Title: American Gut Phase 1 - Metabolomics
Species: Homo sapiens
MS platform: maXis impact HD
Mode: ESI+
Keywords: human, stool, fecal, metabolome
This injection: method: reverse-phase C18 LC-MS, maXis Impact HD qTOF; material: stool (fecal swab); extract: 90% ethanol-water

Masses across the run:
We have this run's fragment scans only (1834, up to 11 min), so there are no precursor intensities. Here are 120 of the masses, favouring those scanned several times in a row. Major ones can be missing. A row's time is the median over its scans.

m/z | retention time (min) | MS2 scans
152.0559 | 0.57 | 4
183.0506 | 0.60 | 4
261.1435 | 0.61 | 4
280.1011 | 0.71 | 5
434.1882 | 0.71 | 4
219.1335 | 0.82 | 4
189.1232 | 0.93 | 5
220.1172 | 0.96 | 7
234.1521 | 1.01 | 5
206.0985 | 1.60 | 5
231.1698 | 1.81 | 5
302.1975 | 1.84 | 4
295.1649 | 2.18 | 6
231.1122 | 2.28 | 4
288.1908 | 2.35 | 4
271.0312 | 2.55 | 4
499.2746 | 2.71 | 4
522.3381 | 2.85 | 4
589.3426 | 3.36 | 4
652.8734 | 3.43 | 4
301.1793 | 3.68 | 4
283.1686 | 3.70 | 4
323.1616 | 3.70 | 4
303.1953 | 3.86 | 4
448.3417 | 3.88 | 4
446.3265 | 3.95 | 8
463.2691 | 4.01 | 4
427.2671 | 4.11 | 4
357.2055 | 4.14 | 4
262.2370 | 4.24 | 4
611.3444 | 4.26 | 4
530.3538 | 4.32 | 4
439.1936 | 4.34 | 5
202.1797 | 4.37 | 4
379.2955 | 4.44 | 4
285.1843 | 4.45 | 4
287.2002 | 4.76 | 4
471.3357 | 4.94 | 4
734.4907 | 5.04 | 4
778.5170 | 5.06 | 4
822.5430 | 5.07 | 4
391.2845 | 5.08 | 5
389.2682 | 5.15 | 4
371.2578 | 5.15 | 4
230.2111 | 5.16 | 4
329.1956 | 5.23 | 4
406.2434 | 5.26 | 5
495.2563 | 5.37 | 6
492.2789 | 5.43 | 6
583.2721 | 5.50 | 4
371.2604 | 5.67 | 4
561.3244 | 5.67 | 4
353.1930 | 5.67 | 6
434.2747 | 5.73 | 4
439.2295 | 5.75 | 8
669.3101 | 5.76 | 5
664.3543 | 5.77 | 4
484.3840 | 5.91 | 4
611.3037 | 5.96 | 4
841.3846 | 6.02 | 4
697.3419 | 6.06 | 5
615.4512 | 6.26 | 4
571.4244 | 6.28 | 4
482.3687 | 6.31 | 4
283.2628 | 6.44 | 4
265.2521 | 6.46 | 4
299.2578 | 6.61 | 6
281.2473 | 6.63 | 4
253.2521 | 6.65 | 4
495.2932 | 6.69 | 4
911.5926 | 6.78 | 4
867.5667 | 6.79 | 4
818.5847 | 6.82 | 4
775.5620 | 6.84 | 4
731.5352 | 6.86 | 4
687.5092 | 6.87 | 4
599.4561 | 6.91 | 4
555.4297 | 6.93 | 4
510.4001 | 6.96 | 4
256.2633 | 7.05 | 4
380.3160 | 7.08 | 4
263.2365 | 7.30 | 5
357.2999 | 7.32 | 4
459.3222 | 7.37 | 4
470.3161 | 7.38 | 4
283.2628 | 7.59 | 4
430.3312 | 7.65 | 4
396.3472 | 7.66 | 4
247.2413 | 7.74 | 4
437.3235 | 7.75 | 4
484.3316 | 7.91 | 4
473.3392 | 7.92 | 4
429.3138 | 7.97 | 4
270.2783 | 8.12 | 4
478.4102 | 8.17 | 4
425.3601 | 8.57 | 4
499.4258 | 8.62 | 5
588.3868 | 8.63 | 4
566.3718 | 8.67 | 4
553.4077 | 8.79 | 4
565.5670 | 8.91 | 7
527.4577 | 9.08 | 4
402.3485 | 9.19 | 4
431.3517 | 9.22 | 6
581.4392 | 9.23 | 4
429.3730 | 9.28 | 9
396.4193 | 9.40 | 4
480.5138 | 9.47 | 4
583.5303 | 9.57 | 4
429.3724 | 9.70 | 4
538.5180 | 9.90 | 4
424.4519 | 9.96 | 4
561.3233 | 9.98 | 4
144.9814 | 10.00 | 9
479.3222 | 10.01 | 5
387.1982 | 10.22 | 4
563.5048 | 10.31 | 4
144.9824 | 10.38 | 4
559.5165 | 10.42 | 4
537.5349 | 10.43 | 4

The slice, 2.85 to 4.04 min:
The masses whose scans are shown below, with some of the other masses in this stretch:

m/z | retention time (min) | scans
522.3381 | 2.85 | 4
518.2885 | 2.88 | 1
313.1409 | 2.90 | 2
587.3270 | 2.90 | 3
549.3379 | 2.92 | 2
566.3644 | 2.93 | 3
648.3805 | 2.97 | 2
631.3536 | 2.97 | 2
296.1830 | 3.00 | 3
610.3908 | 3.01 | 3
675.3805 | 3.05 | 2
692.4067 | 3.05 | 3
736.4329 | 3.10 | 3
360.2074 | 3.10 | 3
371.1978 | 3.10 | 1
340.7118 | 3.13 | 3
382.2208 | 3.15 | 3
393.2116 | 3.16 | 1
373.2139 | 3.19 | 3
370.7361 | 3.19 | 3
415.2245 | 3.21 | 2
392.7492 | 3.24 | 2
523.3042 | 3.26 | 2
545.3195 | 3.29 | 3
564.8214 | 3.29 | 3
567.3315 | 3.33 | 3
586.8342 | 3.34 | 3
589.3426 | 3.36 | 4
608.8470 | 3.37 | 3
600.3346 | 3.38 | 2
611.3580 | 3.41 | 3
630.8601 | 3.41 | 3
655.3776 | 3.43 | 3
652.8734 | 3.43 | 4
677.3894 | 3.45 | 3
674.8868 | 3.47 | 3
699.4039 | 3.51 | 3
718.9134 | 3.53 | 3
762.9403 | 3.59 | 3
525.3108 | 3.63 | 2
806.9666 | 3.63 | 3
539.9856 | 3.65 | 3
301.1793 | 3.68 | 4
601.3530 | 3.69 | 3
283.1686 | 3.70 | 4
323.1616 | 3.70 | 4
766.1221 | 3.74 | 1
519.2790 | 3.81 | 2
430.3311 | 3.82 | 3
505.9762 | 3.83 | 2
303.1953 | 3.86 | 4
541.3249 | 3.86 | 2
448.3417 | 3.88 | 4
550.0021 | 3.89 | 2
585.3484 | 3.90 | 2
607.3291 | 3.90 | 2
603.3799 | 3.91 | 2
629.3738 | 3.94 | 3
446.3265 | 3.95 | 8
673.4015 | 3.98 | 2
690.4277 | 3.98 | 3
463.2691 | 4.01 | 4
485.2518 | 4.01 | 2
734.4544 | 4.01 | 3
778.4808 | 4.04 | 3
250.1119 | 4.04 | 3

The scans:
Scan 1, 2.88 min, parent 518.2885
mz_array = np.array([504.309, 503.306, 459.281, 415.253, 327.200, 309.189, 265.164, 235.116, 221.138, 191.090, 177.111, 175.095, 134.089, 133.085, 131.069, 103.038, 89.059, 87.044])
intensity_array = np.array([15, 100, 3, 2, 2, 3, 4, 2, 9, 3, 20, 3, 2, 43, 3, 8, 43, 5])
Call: Fragments with one fitting formula: 103.038 C4H7O3+, 89.059 C4H9O2+. Possible markers: 89.059 (polyethylene glycol unit).

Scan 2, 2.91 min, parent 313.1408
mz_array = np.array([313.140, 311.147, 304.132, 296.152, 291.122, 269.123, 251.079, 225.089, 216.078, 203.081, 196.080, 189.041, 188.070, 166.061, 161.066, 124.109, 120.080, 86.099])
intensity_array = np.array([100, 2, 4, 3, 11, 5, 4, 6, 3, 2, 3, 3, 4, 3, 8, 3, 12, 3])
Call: Fragments with one fitting formula: 120.080 C8H10N+. Possible markers: 120.080 (phenylalanine immonium).

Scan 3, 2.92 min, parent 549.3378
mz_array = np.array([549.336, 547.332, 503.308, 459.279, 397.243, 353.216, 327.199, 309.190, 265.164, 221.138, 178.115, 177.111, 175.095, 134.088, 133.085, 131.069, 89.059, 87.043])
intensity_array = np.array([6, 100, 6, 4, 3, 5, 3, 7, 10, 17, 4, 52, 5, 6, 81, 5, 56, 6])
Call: Fragments with one fitting formula: 89.059 C4H9O2+, 87.043 C4H7O2+. Possible markers: 89.059 (polyethylene glycol unit).

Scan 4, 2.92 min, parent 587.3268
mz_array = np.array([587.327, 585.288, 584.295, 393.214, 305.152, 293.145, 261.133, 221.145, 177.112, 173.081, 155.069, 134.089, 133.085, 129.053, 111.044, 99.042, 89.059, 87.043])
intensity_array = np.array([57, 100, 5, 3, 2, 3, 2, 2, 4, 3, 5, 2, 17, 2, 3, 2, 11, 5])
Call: Ion formula probably C26H51O14+. A better scan would help confirm this.

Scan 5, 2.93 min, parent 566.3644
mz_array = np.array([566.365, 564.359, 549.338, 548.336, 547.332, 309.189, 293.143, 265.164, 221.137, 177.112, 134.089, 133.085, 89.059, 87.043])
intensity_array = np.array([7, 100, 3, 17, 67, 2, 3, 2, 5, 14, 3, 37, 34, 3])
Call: Fragments with one fitting formula: 133.085 C6H13O3+, 89.059 C4H9O2+. Possible markers: 133.085 (polyethylene glycol unit), 89.059 (polyethylene glycol unit).

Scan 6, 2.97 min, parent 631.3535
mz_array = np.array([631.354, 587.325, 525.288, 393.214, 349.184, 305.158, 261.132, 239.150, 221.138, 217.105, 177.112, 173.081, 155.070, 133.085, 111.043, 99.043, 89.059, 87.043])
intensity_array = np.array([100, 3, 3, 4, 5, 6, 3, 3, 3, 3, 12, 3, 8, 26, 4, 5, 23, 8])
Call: Likely formula C28H54O15 ([M+H]+, ion C28H55O15+).
Peak assignments:
87.043 C4H7O2+
89.059 C4H9O2+
99.043 C5H7O2+
111.043 C6H7O2+
133.085 C6H13O3+
155.070 C8H11O3+
177.112 C8H17O4+
217.105 C10H17O5+
221.138 C10H21O5+
261.132 C12H21O6+
305.158 C14H25O7+
349.184 C16H29O8+
525.288 C24H45O12+
587.325 C26H51O14+ loss of C2H4O
631.354 C28H55O15+ (precursor)
Candidates for C28H54O15 [M+H]+, with the chance of each:
OCCOCCOCCOCCOCCOCCOC1COC2C(OCCOCCOCCOCCOCCO)COC12 (in silico), p=0.05
O=C(O)CCCCC(=O)OCCOCCOCCOCCOCCOCCOCCOCCOCCOCCOCCO, p=0.04
O=C(CCCCC(=O)OCCOCCOCCOCCOCCOCCO)OCCOCCOCCOCCOCCO (in silico), p=0.03
something else, p=0.88

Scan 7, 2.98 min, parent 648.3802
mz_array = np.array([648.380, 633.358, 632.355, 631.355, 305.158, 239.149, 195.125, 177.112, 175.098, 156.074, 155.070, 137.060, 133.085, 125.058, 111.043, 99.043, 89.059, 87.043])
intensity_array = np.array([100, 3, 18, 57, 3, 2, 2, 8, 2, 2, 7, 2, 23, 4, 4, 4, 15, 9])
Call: Comes out with scan 6, and together they fit one molecule, C28H54O15, as [M+H]+ there and [M+NH4]+ here. That would make the ion C28H58NO15+.

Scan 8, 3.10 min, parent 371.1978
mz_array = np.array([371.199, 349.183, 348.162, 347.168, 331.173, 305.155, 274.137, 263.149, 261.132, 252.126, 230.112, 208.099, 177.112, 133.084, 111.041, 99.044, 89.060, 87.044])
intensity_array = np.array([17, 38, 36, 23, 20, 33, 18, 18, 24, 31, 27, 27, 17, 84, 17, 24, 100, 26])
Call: Fragments with one fitting formula: 89.060 C4H9O2+, 87.044 C4H7O2+. Possible markers: 89.060 (polyethylene glycol unit).

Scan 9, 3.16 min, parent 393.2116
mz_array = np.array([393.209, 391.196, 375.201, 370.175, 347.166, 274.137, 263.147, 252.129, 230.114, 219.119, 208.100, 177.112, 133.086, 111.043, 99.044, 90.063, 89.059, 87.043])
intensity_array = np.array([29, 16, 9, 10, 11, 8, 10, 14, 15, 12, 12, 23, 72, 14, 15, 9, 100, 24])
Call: Fragments with one fitting formula: 133.086 C6H13O3+, 99.044 C5H7O2+, 89.059 C4H9O2+, 87.043 C4H7O2+. Possible markers: 133.086 (polyethylene glycol unit), 89.059 (polyethylene glycol unit). Ranked ion formulas (unconfirmed): C19H29N4O5+ 0.15.

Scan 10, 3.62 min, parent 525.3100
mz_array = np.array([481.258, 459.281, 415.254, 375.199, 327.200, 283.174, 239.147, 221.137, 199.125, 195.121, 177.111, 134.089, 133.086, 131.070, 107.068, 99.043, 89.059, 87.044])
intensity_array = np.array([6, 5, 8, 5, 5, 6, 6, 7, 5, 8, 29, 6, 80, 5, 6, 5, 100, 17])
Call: Fragments with one fitting formula: 133.086 C6H13O3+, 131.070 C6H11O3+, 89.059 C4H9O2+, 87.044 C4H7O2+. Possible markers: 133.086 (polyethylene glycol unit), 89.059 (polyethylene glycol unit).

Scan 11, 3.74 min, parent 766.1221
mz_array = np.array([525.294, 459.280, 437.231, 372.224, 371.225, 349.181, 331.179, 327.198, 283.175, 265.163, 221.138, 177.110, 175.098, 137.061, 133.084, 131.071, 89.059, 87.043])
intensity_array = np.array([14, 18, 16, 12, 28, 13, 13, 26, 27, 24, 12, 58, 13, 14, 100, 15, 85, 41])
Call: Fragments with one fitting formula: 89.059 C4H9O2+, 87.043 C4H7O2+. Possible markers: 89.059 (polyethylene glycol unit).

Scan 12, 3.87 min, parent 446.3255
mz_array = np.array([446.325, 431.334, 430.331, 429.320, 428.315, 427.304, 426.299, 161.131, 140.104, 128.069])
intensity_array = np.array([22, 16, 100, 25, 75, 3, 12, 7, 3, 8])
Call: Composition C27H44NO4+; not identified further.

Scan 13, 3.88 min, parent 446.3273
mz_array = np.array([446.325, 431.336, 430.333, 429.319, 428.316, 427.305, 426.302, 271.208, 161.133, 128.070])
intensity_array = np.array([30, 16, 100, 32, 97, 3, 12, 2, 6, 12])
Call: Ion formula probably C27H44NO4+. A better scan would help confirm this.

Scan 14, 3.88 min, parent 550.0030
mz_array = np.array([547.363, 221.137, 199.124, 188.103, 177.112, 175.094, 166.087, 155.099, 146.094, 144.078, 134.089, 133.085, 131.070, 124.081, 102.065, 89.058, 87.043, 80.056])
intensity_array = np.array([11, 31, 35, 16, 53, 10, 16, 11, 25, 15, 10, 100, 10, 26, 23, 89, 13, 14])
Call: Fragments with one fitting formula: 133.085 C6H13O3+, 102.065 C3H8N3O+, 89.058 C4H9O2+. Possible markers: 133.085 (polyethylene glycol unit), 89.058 (polyethylene glycol unit).

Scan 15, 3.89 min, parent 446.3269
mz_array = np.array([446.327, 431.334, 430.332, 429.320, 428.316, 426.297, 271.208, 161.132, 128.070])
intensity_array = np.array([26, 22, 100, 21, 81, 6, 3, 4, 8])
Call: Ion formula probably C27H44NO4+. A better scan would help confirm this.

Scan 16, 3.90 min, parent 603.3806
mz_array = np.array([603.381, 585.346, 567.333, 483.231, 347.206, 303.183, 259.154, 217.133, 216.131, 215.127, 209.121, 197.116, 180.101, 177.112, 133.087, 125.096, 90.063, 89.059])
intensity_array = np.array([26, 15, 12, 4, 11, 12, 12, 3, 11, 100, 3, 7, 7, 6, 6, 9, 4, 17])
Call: Fragments with one fitting formula: 125.096 C8H13O+, 89.059 C4H9O2+. Possible markers: 89.059 (polyethylene glycol unit).

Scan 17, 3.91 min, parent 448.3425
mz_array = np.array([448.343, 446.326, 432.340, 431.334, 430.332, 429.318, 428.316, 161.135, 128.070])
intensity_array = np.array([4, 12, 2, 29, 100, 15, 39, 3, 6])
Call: Composition C27H46NO4+; not identified further. A better scan would help confirm this.

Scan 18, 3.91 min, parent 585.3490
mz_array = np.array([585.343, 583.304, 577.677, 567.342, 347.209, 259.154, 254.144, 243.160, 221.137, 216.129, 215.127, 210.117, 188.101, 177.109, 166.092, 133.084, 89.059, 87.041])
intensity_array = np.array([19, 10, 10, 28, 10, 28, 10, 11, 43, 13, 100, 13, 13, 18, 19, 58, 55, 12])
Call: Ion formula probably C27H53O13+. A better scan would help confirm this.
Peak assignments:
89.059 C4H9O2+
133.084 C6H13O3+
215.127 C11H19O4+
221.137 C10H21O5+
585.343 C27H53O13+ (precursor)
Candidates for C27H52O13 [M+H]+, with the chance of each:
C#CCOCCOCCOCCOCCOCCOCCOCCOCCOCCOCCOCCOCCO, p=0.31
something else, p=0.69

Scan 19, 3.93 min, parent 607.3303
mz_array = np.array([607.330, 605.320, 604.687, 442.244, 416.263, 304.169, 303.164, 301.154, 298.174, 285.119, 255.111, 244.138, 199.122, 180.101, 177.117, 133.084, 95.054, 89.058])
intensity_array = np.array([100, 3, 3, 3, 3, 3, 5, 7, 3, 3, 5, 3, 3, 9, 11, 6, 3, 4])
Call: Ion formula probably C29H51O13+. A better scan would help confirm this.

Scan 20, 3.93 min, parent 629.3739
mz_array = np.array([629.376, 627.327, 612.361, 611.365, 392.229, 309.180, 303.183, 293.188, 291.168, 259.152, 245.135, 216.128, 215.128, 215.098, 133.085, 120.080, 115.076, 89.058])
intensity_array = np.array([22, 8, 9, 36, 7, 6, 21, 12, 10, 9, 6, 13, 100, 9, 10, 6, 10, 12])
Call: Ion formula probably C29H57O14+. A better scan would help confirm this.

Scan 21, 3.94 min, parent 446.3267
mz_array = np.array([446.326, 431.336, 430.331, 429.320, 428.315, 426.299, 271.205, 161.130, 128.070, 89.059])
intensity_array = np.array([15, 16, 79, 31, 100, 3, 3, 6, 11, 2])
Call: Composition C27H44NO4+; not identified further.

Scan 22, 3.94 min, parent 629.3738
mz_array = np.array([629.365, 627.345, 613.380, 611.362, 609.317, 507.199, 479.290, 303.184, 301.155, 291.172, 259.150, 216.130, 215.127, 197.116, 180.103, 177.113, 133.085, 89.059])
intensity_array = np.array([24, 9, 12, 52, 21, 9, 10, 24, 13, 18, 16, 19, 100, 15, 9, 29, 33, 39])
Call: Likely formula C29H56O14 ([M+H]+, ion C29H57O14+). A better scan would help confirm this.
Peak assignments:
89.059 C4H9O2+
133.085 C6H13O3+
197.116 C11H17O3+
215.127 C11H19O4+
291.172 C21H23O+
611.362 C29H55O13+ loss of H2O
629.365 C29H57O14+ (precursor)
Candidates for C29H56O14 [M+H]+, with the chance of each:
C#CCOCCOCCOCCOCCOCCOCCOCCOCCOCCOCCOCCOCCOCCO, p=0.35
something else, p=0.65

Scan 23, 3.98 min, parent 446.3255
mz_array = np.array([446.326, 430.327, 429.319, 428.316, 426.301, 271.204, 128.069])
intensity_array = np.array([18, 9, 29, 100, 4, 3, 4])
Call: Composition C27H44NO4+; not identified further.

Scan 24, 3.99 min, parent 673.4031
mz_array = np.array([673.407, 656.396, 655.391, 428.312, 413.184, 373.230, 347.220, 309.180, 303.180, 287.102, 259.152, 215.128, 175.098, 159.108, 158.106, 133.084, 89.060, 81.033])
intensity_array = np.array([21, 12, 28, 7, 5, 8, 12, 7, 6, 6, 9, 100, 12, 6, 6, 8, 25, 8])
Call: Ion formula probably C31H61O15+. A better scan would help confirm this.
Peak assignments:
81.033 C5H5O+
89.060 C4H9O2+
215.128 C11H19O4+
259.152 C13H23O5+
303.180 C15H27O6+
347.220 C21H31O4+
Candidates for C31H60O15 [M+H]+, with the chance of each:
C#CCOCCOCCOCCOCCOCCOCCOCCOCCOCCOCCOCCOCCOCCOCCO, p=0.10
something else, p=0.90

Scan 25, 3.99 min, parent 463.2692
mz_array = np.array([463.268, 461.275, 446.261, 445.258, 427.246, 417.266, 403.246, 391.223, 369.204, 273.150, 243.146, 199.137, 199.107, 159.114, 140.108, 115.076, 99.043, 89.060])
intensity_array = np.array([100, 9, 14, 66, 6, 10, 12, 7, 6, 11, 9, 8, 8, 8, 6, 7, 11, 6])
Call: Composition C26H39O7+; not identified further. A better scan would help confirm this.

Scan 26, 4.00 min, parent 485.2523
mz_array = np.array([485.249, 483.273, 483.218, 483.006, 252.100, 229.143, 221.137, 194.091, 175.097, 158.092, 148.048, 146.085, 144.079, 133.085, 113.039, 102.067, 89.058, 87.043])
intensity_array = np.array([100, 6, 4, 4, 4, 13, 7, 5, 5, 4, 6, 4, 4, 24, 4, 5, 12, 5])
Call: Ion formula probably C26H38NaO7+. Another ion of the same compound would help confirm this.

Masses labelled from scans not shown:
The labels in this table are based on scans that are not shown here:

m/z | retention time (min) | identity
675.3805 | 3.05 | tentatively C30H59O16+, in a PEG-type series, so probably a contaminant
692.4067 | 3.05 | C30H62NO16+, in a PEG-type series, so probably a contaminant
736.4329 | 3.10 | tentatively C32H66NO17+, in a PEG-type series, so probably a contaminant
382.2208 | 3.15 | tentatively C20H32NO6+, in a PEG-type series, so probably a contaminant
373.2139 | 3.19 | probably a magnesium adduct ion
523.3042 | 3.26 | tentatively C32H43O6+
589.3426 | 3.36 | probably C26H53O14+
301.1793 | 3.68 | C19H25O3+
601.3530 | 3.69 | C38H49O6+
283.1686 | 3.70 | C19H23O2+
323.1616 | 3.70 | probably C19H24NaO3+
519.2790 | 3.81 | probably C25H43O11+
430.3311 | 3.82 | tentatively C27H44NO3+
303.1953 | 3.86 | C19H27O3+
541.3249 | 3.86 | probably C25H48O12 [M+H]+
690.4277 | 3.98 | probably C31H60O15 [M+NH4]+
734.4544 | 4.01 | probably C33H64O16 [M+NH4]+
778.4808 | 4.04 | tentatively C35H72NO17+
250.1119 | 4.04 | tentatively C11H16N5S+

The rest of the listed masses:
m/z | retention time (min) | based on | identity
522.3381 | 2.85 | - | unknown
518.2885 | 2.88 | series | likely an ethoxylated polymer, in a series with steps of C2H4O
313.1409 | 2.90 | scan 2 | unknown
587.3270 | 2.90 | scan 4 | tentatively C26H51O14+, in a PEG-type series, so probably a contaminant
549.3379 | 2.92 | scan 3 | unknown
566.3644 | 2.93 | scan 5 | unknown
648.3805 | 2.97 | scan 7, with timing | probably [M+NH4]+ of the molecule that gives 631.3536 (C28H54O15), in a PEG-type series, so probably a contaminant
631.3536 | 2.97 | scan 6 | probably C28H54O15 [M+H]+, in a PEG-type series, so probably a contaminant
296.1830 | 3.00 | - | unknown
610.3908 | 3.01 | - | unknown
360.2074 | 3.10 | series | likely an ethoxylated polymer, in a series with steps of C2H4O
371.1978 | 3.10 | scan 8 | unknown
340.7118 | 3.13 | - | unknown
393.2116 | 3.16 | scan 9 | unknown
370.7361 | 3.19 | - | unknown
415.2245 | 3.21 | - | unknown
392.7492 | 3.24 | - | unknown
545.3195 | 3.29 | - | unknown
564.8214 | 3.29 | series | likely an ethoxylated polymer, in a series with steps of C2H4O
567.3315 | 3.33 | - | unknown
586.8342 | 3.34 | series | likely an ethoxylated polymer, in a series with steps of C2H4O
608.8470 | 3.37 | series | likely an ethoxylated polymer, in a series with steps of C2H4O
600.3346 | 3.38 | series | likely an ethoxylated polymer, in a series with steps of C2H4O
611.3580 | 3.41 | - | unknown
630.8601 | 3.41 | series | likely an ethoxylated polymer, in a series with steps of C2H4O
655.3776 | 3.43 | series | likely an ethoxylated polymer, in a series with steps of C2H4O
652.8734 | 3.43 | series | likely an ethoxylated polymer, in a series with steps of C2H4O
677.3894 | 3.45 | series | likely an ethoxylated polymer, in a series with steps of C2H4O
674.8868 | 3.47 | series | likely an ethoxylated polymer, in a series with steps of C2H4O
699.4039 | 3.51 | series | likely an ethoxylated polymer, in a series with steps of C2H4O
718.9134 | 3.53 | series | likely an ethoxylated polymer, in a series with steps of C2H4O
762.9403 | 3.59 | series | likely an ethoxylated polymer, in a series with steps of C2H4O
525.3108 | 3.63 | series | likely an ethoxylated polymer, in a series with steps of C2H4O
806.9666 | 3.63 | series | likely an ethoxylated polymer, in a series with steps of C2H4O
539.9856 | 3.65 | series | likely an ethoxylated polymer, in a series with steps of C2H4O
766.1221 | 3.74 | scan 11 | unknown
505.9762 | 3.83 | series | likely an ethoxylated polymer, in a series with steps of C2H4O
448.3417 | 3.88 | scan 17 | probably C27H46NO4+
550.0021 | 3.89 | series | likely an ethoxylated polymer, in a series with steps of C2H4O
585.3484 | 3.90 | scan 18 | tentatively C27H53O13+, in a PEG-type series, so probably a contaminant
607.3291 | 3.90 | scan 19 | tentatively C29H51O13+
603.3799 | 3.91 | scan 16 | unknown
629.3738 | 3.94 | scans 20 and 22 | probably C29H56O14 [M+H]+, in a PEG-type series, so probably a contaminant
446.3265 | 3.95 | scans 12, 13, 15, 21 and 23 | probably C27H44NO4+
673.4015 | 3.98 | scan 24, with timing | probably [M+H]+ of the molecule that gives 690.4277 (C31H60O15)
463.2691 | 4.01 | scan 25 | probably C26H39O7+
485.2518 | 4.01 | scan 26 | tentatively C26H38NaO7+

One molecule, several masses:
- At 2.97 min, 2 masses probably come from one molecule, C28H54O15, in a PEG-type series, so probably a contaminant: 631.3536 [M+H]+ and 648.3805 [M+NH4]+.
- At 3.98 min, 2 masses probably come from one molecule, C31H60O15: 690.4277 [M+NH4]+ and 673.4015 [M+H]+.